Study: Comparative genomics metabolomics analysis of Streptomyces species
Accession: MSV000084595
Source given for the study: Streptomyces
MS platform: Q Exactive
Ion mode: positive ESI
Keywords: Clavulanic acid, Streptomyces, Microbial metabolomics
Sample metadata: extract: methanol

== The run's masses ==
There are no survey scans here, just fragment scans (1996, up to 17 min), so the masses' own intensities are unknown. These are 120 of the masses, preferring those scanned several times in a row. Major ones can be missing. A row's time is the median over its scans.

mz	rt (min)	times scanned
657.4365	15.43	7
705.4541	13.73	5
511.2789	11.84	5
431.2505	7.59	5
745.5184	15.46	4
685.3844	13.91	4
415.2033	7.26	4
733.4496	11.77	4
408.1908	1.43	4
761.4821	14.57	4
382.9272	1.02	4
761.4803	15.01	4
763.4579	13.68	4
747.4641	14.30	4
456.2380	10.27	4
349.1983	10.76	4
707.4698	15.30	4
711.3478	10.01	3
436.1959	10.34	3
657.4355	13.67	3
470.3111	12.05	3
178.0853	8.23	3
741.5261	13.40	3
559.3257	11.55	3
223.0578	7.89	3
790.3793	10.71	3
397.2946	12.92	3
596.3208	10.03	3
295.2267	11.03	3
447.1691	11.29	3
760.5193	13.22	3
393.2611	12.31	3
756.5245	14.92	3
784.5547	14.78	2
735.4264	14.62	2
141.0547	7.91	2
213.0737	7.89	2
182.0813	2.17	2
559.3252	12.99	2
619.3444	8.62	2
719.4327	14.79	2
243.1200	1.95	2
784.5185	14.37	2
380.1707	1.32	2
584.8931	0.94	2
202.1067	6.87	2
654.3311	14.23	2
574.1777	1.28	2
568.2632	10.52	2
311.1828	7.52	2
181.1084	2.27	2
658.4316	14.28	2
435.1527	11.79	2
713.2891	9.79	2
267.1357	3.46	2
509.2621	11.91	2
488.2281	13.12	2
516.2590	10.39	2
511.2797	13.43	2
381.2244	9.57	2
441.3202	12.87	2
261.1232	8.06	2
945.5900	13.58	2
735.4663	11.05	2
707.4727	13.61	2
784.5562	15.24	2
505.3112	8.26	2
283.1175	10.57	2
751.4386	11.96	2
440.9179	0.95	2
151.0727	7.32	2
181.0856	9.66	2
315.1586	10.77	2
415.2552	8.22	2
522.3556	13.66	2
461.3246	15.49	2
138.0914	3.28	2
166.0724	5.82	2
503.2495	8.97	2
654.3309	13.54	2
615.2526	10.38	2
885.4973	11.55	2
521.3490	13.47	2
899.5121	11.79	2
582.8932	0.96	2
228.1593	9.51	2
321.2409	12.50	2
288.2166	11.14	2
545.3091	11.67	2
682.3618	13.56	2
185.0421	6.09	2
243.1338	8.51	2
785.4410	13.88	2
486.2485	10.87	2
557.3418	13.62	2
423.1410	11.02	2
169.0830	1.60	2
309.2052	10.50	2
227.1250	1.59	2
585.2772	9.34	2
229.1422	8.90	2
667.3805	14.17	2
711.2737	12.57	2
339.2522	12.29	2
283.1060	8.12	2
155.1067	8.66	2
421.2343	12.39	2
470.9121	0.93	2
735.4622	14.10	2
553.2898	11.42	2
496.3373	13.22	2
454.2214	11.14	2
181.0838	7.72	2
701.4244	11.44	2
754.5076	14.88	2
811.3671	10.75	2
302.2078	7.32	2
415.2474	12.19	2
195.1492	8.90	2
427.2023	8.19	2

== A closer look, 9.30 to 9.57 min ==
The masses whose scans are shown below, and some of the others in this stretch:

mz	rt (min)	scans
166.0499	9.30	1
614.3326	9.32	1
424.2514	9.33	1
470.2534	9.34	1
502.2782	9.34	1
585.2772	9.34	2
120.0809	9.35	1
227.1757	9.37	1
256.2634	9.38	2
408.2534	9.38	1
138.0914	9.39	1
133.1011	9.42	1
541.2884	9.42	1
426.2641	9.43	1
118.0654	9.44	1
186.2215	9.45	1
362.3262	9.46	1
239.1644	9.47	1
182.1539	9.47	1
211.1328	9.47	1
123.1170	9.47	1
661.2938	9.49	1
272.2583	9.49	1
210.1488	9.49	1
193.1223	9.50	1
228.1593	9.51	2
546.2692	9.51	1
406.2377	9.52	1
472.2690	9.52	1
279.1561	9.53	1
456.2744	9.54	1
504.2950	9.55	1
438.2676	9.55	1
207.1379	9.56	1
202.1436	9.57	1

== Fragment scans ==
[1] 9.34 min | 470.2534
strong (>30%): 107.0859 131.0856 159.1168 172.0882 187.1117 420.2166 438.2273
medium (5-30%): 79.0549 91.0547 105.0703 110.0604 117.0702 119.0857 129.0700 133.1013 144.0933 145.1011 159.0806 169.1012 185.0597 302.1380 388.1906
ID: Composition C27H36NO6+; not identified further.
Annotated peaks:
  m/z 79.0549 C6H7+
  m/z 91.0547 C7H7+
  m/z 105.0703 C8H9+
  m/z 107.0859 C8H11+
  m/z 110.0604 C6H8NO+
  m/z 117.0702 C9H9+
  m/z 119.0857 C9H11+
  m/z 129.0700 C10H9+
  m/z 131.0856 C10H11+
  m/z 133.1013 C10H13+
  m/z 144.0933 C11H12+•
  m/z 145.1011 C11H13+
  m/z 159.0806 C11H11O+
  m/z 159.1168 C12H15+
  m/z 169.1012 C13H13+
  m/z 172.0882 C12H12O+•
  m/z 185.0597 C12H9O2+
  m/z 187.1117 C13H15O+
  m/z 388.1906 C25H26NO3+
  m/z 420.2166 C26H30NO4+
  m/z 438.2273 C26H32NO5+ (CH4O lost)

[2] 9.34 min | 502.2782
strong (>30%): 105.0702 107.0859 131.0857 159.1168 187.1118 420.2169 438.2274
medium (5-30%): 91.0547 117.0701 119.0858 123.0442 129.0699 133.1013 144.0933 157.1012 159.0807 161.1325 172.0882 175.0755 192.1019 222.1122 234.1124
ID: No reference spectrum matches. Candidate ion formulas, none certain: C28H40NO7+ 0.16. By mass alone: 161.1325 C12H17+, 159.1168 C12H15+, 157.1012 C12H13+, 133.1013 C10H13+, 131.0857 C10H11+, 129.0699 C10H9+, 123.0442 C7H7O2+, 119.0858 C9H11+, 117.0701 C9H9+, 107.0859 C8H11+, 105.0702 C8H9+, 91.0547 C7H7+.

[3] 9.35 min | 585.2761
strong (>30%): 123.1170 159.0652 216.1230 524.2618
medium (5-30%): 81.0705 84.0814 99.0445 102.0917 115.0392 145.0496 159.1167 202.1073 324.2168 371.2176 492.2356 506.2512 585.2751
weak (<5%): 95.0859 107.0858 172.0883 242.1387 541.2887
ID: Ion formula probably C29H42N2NaO9+. A better scan would help confirm this.
Annotated peaks:
  m/z 81.0705 C6H9+
  m/z 84.0814 C5H10N+
  m/z 95.0859 C7H11+
  m/z 99.0445 C5H7O2+
  m/z 102.0917 C5H12NO+
  m/z 107.0858 C8H11+
  m/z 115.0392 C5H7O3+
  m/z 123.1170 C9H15+
  m/z 145.0496 C6H9O4+
  m/z 159.0652 C7H11O4+
  m/z 159.1167 C12H15+
  m/z 202.1073 C9H16NO4+
  m/z 216.1230 C10H18NO4+
  m/z 242.1387 C12H20NO4+
  m/z 324.2168 C18H30NO4+
  m/z 371.2176 C18H31N2O6+
  m/z 492.2356 C27H35NNaO6+ (C2H7NO3 lost)
  m/z 506.2512 C28H37NNaO6+ (CH5NO3 lost)
  m/z 524.2618 C28H39NNaO7+ (CH3NO2 lost)
  m/z 541.2887 C28H42N2NaO7+ (CO2 lost)
  m/z 585.2751 C29H42N2NaO9+ precursor

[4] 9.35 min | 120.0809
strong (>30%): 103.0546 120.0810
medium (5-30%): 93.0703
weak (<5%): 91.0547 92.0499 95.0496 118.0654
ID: Composition C8H10N+; not identified further.
Annotated peaks:
  m/z 91.0547 C7H7+ (CH3N lost)
  m/z 92.0499 C6H6N+ (C2H4 lost)
  m/z 93.0703 C7H9+ (HCN lost)
  m/z 103.0546 C8H7+ (NH3 lost)
  m/z 120.0810 C8H10N+ precursor

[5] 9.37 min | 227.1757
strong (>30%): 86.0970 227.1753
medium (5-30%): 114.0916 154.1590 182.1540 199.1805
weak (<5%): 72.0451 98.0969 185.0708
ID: Composition C12H23N2O2+; not identified further. Likely class: Carboxylic acids and derivatives.
Annotated peaks:
  m/z 86.0970 C5H12N+
  m/z 98.0969 C6H12N+
  m/z 114.0916 C6H12NO+
  m/z 154.1590 C10H20N+ (C2H3NO2 lost)
  m/z 182.1540 C11H20NO+ (CH3NO lost)
  m/z 199.1805 C11H23N2O+ (CO lost)
  m/z 227.1753 C12H23N2O2+ precursor

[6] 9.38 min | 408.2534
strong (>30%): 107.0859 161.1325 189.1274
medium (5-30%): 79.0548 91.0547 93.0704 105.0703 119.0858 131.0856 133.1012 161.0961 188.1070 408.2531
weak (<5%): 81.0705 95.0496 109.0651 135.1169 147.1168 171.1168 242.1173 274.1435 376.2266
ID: Composition C26H34NO3+; not identified further.
Annotated peaks:
  m/z 79.0548 C6H7+
  m/z 91.0547 C7H7+
  m/z 93.0704 C7H9+
  m/z 105.0703 C8H9+
  m/z 107.0859 C8H11+
  m/z 119.0858 C9H11+
  m/z 131.0856 C10H11+
  m/z 133.1012 C10H13+
  m/z 147.1168 C11H15+
  m/z 161.0961 C11H13O+
  m/z 161.1325 C12H17+
  m/z 188.1070 C12H14NO+
  m/z 189.1274 C13H17O+
  m/z 242.1173 C15H16NO2+
  m/z 376.2266 C25H30NO2+ (CH4O lost)
  m/z 408.2531 C26H34NO3+ precursor

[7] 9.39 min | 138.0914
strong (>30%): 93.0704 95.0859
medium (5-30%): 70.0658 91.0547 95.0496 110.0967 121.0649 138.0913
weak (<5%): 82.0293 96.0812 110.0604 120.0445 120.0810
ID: Composition C8H12NO+; not identified further.
Annotated peaks:
  m/z 70.0658 C4H8N+ (C4H4O lost)
  m/z 91.0547 C7H7+ (CH5NO lost)
  m/z 93.0704 C7H9+ (CH3NO lost)
  m/z 95.0496 C6H7O+ (C2H5N lost)
  m/z 95.0859 C7H11+ (HNCO lost)
  m/z 110.0967 C7H12N+ (CO lost)
  m/z 121.0649 C8H9O+ (NH3 lost)
  m/z 138.0913 C8H12NO+ precursor

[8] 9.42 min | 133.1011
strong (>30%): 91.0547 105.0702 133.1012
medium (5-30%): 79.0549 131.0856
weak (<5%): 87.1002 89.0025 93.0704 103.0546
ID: Composition C10H13+; not identified further.
Annotated peaks:
  m/z 79.0549 C6H7+ (C4H6 lost)
  m/z 91.0547 C7H7+ (C3H6 lost)
  m/z 105.0702 C8H9+ (C2H4 lost)
  m/z 133.1012 C10H13+ precursor

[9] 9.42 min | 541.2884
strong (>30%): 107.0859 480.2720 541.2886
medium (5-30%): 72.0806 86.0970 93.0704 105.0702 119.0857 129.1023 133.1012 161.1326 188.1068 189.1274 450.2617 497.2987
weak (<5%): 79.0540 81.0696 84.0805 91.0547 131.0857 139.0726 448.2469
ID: [M+Na]+ of C28H42N2O7; a weak lead is COC1CCC=C(C)C(=O)Nc2ccc(O)c(c2)CC(C)CC(OC)C(O)C(C)C=C(C)C1OC(N)=O or something close to it.
Annotated peaks:
  m/z 72.0806 C4H10N+
  m/z 84.0805 C5H10N+
  m/z 86.0970 C5H12N+
  m/z 93.0704 C7H9+
  m/z 105.0702 C8H9+
  m/z 107.0859 C8H11+
  m/z 119.0857 C9H11+
  m/z 129.1023 C6H13N2O+
  m/z 133.1012 C10H13+
  m/z 161.1326 C12H17+
  m/z 188.1068 C12H14NO+
  m/z 189.1274 C13H17O+
  m/z 450.2617 C26H37NNaO4+ (C2H5NO3 lost)
  m/z 480.2720 C27H39NNaO5+ (CH3NO2 lost)
  m/z 497.2987 C27H42N2NaO5+ (CO2 lost)
  m/z 541.2886 C28H42N2NaO7+ precursor

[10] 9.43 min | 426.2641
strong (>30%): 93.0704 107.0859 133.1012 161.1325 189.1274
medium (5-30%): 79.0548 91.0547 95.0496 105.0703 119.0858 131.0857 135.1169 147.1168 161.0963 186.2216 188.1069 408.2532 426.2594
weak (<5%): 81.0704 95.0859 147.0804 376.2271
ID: Composition C26H36NO4+; not identified further.
Annotated peaks:
  m/z 79.0548 C6H7+
  m/z 81.0704 C6H9+
  m/z 91.0547 C7H7+
  m/z 93.0704 C7H9+
  m/z 95.0496 C6H7O+
  m/z 95.0859 C7H11+
  m/z 105.0703 C8H9+
  m/z 107.0859 C8H11+
  m/z 119.0858 C9H11+
  m/z 131.0857 C10H11+
  m/z 133.1012 C10H13+
  m/z 135.1169 C10H15+
  m/z 147.1168 C11H15+
  m/z 161.0963 C11H13O+
  m/z 161.1325 C12H17+
  m/z 186.2216 C12H28N+
  m/z 188.1069 C12H14NO+
  m/z 189.1274 C13H17O+
  m/z 376.2271 C25H30NO2+
  m/z 408.2532 C26H34NO3+ (H2O lost)

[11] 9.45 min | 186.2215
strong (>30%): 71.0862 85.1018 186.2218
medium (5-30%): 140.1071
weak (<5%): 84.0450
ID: Composition C12H28N+; not identified further. Likely class: Organonitrogen compounds.
Annotated peaks:
  m/z 71.0862 C5H11+
  m/z 85.1018 C6H13+
  m/z 186.2218 C12H28N+ precursor

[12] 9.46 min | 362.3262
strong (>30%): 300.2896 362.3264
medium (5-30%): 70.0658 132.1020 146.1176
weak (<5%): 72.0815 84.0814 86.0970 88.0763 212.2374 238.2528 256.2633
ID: Composition C20H44NO4+; not identified further. Likely class: Organonitrogen compounds.
Annotated peaks:
  m/z 70.0658 C4H8N+
  m/z 86.0970 C5H12N+
  m/z 88.0763 C4H10NO+
  m/z 132.1020 C6H14NO2+
  m/z 146.1176 C7H16NO2+
  m/z 212.2374 C14H30N+
  m/z 256.2633 C16H34NO+
  m/z 300.2896 C18H38NO2+ (C2H6O2 lost)
  m/z 362.3264 C20H44NO4+ precursor

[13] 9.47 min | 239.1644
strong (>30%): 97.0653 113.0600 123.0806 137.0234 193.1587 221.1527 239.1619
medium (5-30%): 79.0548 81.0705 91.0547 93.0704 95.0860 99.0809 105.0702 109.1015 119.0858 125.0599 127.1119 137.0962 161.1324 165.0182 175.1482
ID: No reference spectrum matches. No confident formula. Precursor loses CH2O2 to 193.1587, CH2O2 + H2O to 175.1482. By mass alone: 161.1324 C12H17+, 137.0962 C9H13O+, 127.1119 C8H15O+, 125.0599 C7H9O2+, 123.0806 C8H11O+, 119.0858 C9H11+, 113.0600 C6H9O2+, 109.1015 C8H13+, 105.0702 C8H9+, 99.0809 C6H11O+, 97.0653 C6H9O+, 95.0860 C7H11+, 93.0704 C7H9+, 91.0547 C7H7+, 81.0705 C6H9+, 79.0548 C6H7+.

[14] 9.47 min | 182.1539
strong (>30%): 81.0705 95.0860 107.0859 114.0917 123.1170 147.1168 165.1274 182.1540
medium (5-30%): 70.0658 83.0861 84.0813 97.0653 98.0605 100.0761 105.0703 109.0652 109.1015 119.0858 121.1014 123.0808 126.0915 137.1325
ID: Composition C11H20NO+; not identified further.
Annotated peaks:
  m/z 70.0658 C4H8N+
  m/z 81.0705 C6H9+
  m/z 83.0861 C6H11+ (C5H9NO lost)
  m/z 84.0813 C5H10N+ (C6H10O lost)
  m/z 95.0860 C7H11+ (C4H9NO lost)
  m/z 97.0653 C6H9O+ (C5H11N lost)
  m/z 98.0605 C5H8NO+ (C6H12 lost)
  m/z 100.0761 C5H10NO+ (C6H10 lost)
  m/z 105.0703 C8H9+
  m/z 107.0859 C8H11+ (C3H9NO lost)
  m/z 109.0652 C7H9O+ (C4H11N lost)
  m/z 109.1015 C8H13+ (C3H7NO lost)
  m/z 114.0917 C6H12NO+ (C5H8 lost)
  m/z 119.0858 C9H11+
  m/z 121.1014 C9H13+ (C2H7NO lost)
  m/z 123.0808 C8H11O+ (C3H9N lost)
  m/z 123.1170 C9H15+ (C2H5NO lost)
  m/z 126.0915 C7H12NO+ (C4H8 lost)
  m/z 137.1325 C10H17+ (CH3NO lost)
  m/z 147.1168 C11H15+ (H2O + NH3 lost)
  m/z 165.1274 C11H17O+ (NH3 lost)
  m/z 182.1540 C11H20NO+ precursor

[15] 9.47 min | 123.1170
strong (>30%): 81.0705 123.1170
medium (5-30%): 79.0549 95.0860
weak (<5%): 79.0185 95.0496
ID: Composition C9H15+; not identified further.
Annotated peaks:
  m/z 79.0549 C6H7+ (C3H8 lost)
  m/z 81.0705 C6H9+ (C3H6 lost)
  m/z 95.0860 C7H11+ (C2H4 lost)
  m/z 123.1170 C9H15+ precursor

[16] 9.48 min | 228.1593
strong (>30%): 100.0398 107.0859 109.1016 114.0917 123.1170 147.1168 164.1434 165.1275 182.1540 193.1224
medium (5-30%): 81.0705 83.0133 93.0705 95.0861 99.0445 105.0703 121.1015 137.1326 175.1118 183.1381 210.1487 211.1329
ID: Composition C12H22NO3+; not identified further.
Annotated peaks:
  m/z 81.0705 C6H9+
  m/z 83.0133 C4H3O2+
  m/z 93.0705 C7H9+
  m/z 95.0861 C7H11+
  m/z 99.0445 C5H7O2+
  m/z 100.0398 C4H6NO2+
  m/z 105.0703 C8H9+
  m/z 107.0859 C8H11+
  m/z 109.1016 C8H13+
  m/z 114.0917 C6H12NO+
  m/z 121.1015 C9H13+
  m/z 123.1170 C9H15+
  m/z 137.1326 C10H17+ (C2H5NO3 lost)
  m/z 147.1168 C11H15+
  m/z 164.1434 C11H18N+ (CH2O2 + H2O lost)
  m/z 165.1275 C11H17O+ (CH5NO2 lost)
  m/z 175.1118 C12H15O+ (2 H2O + NH3 lost)
  m/z 182.1540 C11H20NO+ (CH2O2 lost)
  m/z 183.1381 C11H19O2+ (CH3NO lost)
  m/z 193.1224 C12H17O2+ (H2O + NH3 lost)
  m/z 210.1487 C12H20NO2+ (H2O lost)
  m/z 211.1329 C12H19O3+ (NH3 lost)

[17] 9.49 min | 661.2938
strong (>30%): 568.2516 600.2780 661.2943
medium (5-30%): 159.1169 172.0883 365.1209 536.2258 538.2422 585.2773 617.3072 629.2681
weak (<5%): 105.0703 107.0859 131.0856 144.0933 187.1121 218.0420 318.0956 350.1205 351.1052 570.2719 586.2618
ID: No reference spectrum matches. No confident formula. Precursor loses CH4O to 629.2681. By mass alone: 159.1169 C12H15+.

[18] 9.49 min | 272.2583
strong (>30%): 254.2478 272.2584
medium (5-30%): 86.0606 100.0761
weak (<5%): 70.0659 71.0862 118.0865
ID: Likely formula C16H33NO2 ([M+H]+, ion C16H34NO2+).
Chance of each structure for C16H33NO2 [M+H]+:
  CCCCCCCCCCCCN1CCOC(O)C1 (in silico) 11%
  something else 89%
Annotated peaks:
  m/z 86.0606 C4H8NO+
  m/z 100.0761 C5H10NO+
  m/z 254.2478 C16H32NO+ (H2O lost)
  m/z 272.2584 C16H34NO2+ precursor

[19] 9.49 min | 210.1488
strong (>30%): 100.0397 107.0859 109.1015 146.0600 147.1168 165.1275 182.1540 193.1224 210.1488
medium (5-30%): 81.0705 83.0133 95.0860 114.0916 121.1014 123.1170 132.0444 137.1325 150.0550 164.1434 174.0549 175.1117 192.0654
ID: Composition C12H20NO2+; not identified further.
Annotated peaks:
  m/z 81.0705 C6H9+
  m/z 83.0133 C4H3O2+
  m/z 95.0860 C7H11+
  m/z 100.0397 C4H6NO2+
  m/z 107.0859 C8H11+
  m/z 109.1015 C8H13+
  m/z 114.0916 C6H12NO+ (C6H8O lost)
  m/z 121.1014 C9H13+ (C3H7NO2 lost)
  m/z 123.1170 C9H15+ (C3H5NO2 lost)
  m/z 137.1325 C10H17+ (C2H3NO2 lost)
  m/z 147.1168 C11H15+ (CH5NO2 lost)
  m/z 164.1434 C11H18N+ (CH2O2 lost)
  m/z 165.1275 C11H17O+ (CH3NO lost)
  m/z 175.1117 C12H15O+ (H2O + NH3 lost)
  m/z 182.1540 C11H20NO+ (CO lost)
  m/z 193.1224 C12H17O2+ (NH3 lost)
  m/z 210.1488 C12H20NO2+ precursor

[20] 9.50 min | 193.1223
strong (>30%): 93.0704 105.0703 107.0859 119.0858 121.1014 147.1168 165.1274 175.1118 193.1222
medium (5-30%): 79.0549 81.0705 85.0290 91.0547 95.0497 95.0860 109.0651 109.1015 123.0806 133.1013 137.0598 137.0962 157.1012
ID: Composition C12H17O2+; not identified further.
Annotated peaks:
  m/z 79.0549 C6H7+
  m/z 81.0705 C6H9+
  m/z 85.0290 C4H5O2+
  m/z 91.0547 C7H7+
  m/z 93.0704 C7H9+
  m/z 95.0497 C6H7O+ (C6H10O lost)
  m/z 95.0860 C7H11+ (C5H6O2 lost)
  m/z 105.0703 C8H9+ (C4H8O2 lost)
  m/z 107.0859 C8H11+ (C4H6O2 lost)
  m/z 109.0651 C7H9O+ (C5H8O lost)
  m/z 109.1015 C8H13+ (C4H4O2 lost)
  m/z 119.0858 C9H11+ (C3H6O2 lost)
  m/z 121.1014 C9H13+ (C3H4O2 lost)
  m/z 123.0806 C8H11O+ (C4H6O lost)
  m/z 133.1013 C10H13+ (C2H4O2 lost)
  m/z 137.0598 C8H9O2+ (C4H8 lost)
  m/z 137.0962 C9H13O+ (C3H4O lost)
  m/z 147.1168 C11H15+ (CH2O2 lost)
  m/z 157.1012 C12H13+ (2 H2O lost)
  m/z 165.1274 C11H17O+ (CO lost)
  m/z 175.1118 C12H15O+ (H2O lost)
  m/z 193.1222 C12H17O2+ precursor

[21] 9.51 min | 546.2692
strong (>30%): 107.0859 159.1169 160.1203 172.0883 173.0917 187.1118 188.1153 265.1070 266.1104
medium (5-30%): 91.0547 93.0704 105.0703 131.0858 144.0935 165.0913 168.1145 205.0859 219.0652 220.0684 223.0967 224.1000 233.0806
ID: Ion formula probably C27H41NNaO9+. This ion alone may not settle the call.
Annotated peaks:
  m/z 91.0547 C7H7+
  m/z 93.0704 C7H9+
  m/z 105.0703 C8H9+
  m/z 107.0859 C8H11+
  m/z 131.0858 C10H11+
  m/z 144.0935 C11H12+•
  m/z 159.1169 C12H15+
  m/z 165.0913 C10H13O2+
  m/z 172.0883 C12H12O+•
  m/z 187.1118 C13H15O+
  m/z 205.0859 C12H13O3+
  m/z 219.0652 C12H11O4+
  m/z 223.0967 C12H15O4+
  m/z 233.0806 C13H13O4+
  m/z 265.1070 C14H17O5+
  m/z 266.1104 C21H14+•

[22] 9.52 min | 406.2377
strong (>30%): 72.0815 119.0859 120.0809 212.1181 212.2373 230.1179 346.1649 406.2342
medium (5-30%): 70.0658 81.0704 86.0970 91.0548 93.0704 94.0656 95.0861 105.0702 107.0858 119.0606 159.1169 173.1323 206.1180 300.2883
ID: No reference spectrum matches. No confident formula. By mass alone: 173.1323 C13H17+, 159.1169 C12H15+, 120.0809 C8H10N+, 119.0859 C9H11+, 119.0606 C7H7N2+, 107.0858 C8H11+, 105.0702 C8H9+, 95.0861 C7H11+, 94.0656 C6H8N+, 93.0704 C7H9+, 91.0548 C7H7+, 86.0970 C5H12N+, 81.0704 C6H9+, 72.0815 C4H10N+, 70.0658 C4H8N+.

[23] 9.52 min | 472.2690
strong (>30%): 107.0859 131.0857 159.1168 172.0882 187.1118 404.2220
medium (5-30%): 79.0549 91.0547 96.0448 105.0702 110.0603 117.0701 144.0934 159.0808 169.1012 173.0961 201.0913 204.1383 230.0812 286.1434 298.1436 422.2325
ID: Composition C27H38NO6+; not identified further.
Annotated peaks:
  m/z 79.0549 C6H7+
  m/z 91.0547 C7H7+
  m/z 96.0448 C5H6NO+
  m/z 105.0702 C8H9+
  m/z 107.0859 C8H11+
  m/z 110.0603 C6H8NO+
  m/z 117.0701 C9H9+
  m/z 131.0857 C10H11+
  m/z 144.0934 C11H12+•
  m/z 159.0808 C11H11O+
  m/z 159.1168 C12H15+
  m/z 169.1012 C13H13+
  m/z 172.0882 C12H12O+•
  m/z 173.0961 C12H13O+
  m/z 187.1118 C13H15O+
  m/z 201.0913 C13H13O2+
  m/z 204.1383 C13H18NO+
  m/z 230.0812 C13H12NO3+
  m/z 286.1434 C17H20NO3+
  m/z 298.1436 C18H20NO3+
  m/z 404.2220 C26H30NO3+
  m/z 422.2325 C26H32NO4+

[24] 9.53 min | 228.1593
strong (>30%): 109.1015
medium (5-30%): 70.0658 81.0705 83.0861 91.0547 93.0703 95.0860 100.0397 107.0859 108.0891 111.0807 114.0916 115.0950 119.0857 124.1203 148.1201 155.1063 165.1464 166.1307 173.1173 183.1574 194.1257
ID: Ion formula probably C12H22NO3+.
Annotated peaks:
  m/z 70.0658 C4H8N+
  m/z 81.0705 C6H9+
  m/z 83.0861 C6H11+
  m/z 91.0547 C7H7+
  m/z 93.0703 C7H9+
  m/z 95.0860 C7H11+
  m/z 100.0397 C4H6NO2+
  m/z 107.0859 C8H11+
  m/z 109.1015 C8H13+
  m/z 111.0807 C7H11O+
  m/z 114.0916 C6H12NO+
  m/z 119.0857 C9H11+
  m/z 155.1063 C9H15O2+ (C3H7NO lost)
  m/z 173.1173 C9H17O3+ (C3H5N lost)

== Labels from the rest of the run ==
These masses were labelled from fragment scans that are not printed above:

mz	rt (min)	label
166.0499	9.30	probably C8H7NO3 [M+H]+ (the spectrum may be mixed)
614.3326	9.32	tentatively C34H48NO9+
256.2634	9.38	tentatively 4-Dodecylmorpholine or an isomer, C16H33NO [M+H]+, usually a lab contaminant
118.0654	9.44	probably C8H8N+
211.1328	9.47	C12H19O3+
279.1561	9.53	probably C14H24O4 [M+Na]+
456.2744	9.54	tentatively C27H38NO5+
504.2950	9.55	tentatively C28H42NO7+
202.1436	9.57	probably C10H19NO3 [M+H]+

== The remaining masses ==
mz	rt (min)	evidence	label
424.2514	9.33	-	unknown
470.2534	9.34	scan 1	C27H36NO6+
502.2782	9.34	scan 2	unknown
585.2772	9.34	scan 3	tentatively C29H42N2NaO9+
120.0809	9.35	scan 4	C8H10N+
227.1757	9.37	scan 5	C12H23N2O2+
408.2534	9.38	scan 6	C26H34NO3+
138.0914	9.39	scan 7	C8H12NO+
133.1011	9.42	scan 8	C10H13+
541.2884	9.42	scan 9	tentatively COC1CCC=C(C)C(=O)Nc2ccc(O)c(c2)CC(C)CC(OC)C(O)C(C)C=C(C)C1OC(N)=O or an isomer, C28H42N2O7 [M+Na]+
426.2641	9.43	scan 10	C26H36NO4+
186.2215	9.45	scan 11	C12H28N+
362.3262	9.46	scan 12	C20H44NO4+
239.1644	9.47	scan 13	unknown
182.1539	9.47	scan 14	C11H20NO+
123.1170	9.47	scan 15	C9H15+
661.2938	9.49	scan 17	unknown
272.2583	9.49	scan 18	probably C16H33NO2 [M+H]+
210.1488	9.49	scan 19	C12H20NO2+
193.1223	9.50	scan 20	C12H17O2+
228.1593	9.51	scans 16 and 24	C12H22NO3+
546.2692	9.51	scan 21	tentatively C27H41NNaO9+
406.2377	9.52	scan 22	unknown
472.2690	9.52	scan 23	C27H38NO6+
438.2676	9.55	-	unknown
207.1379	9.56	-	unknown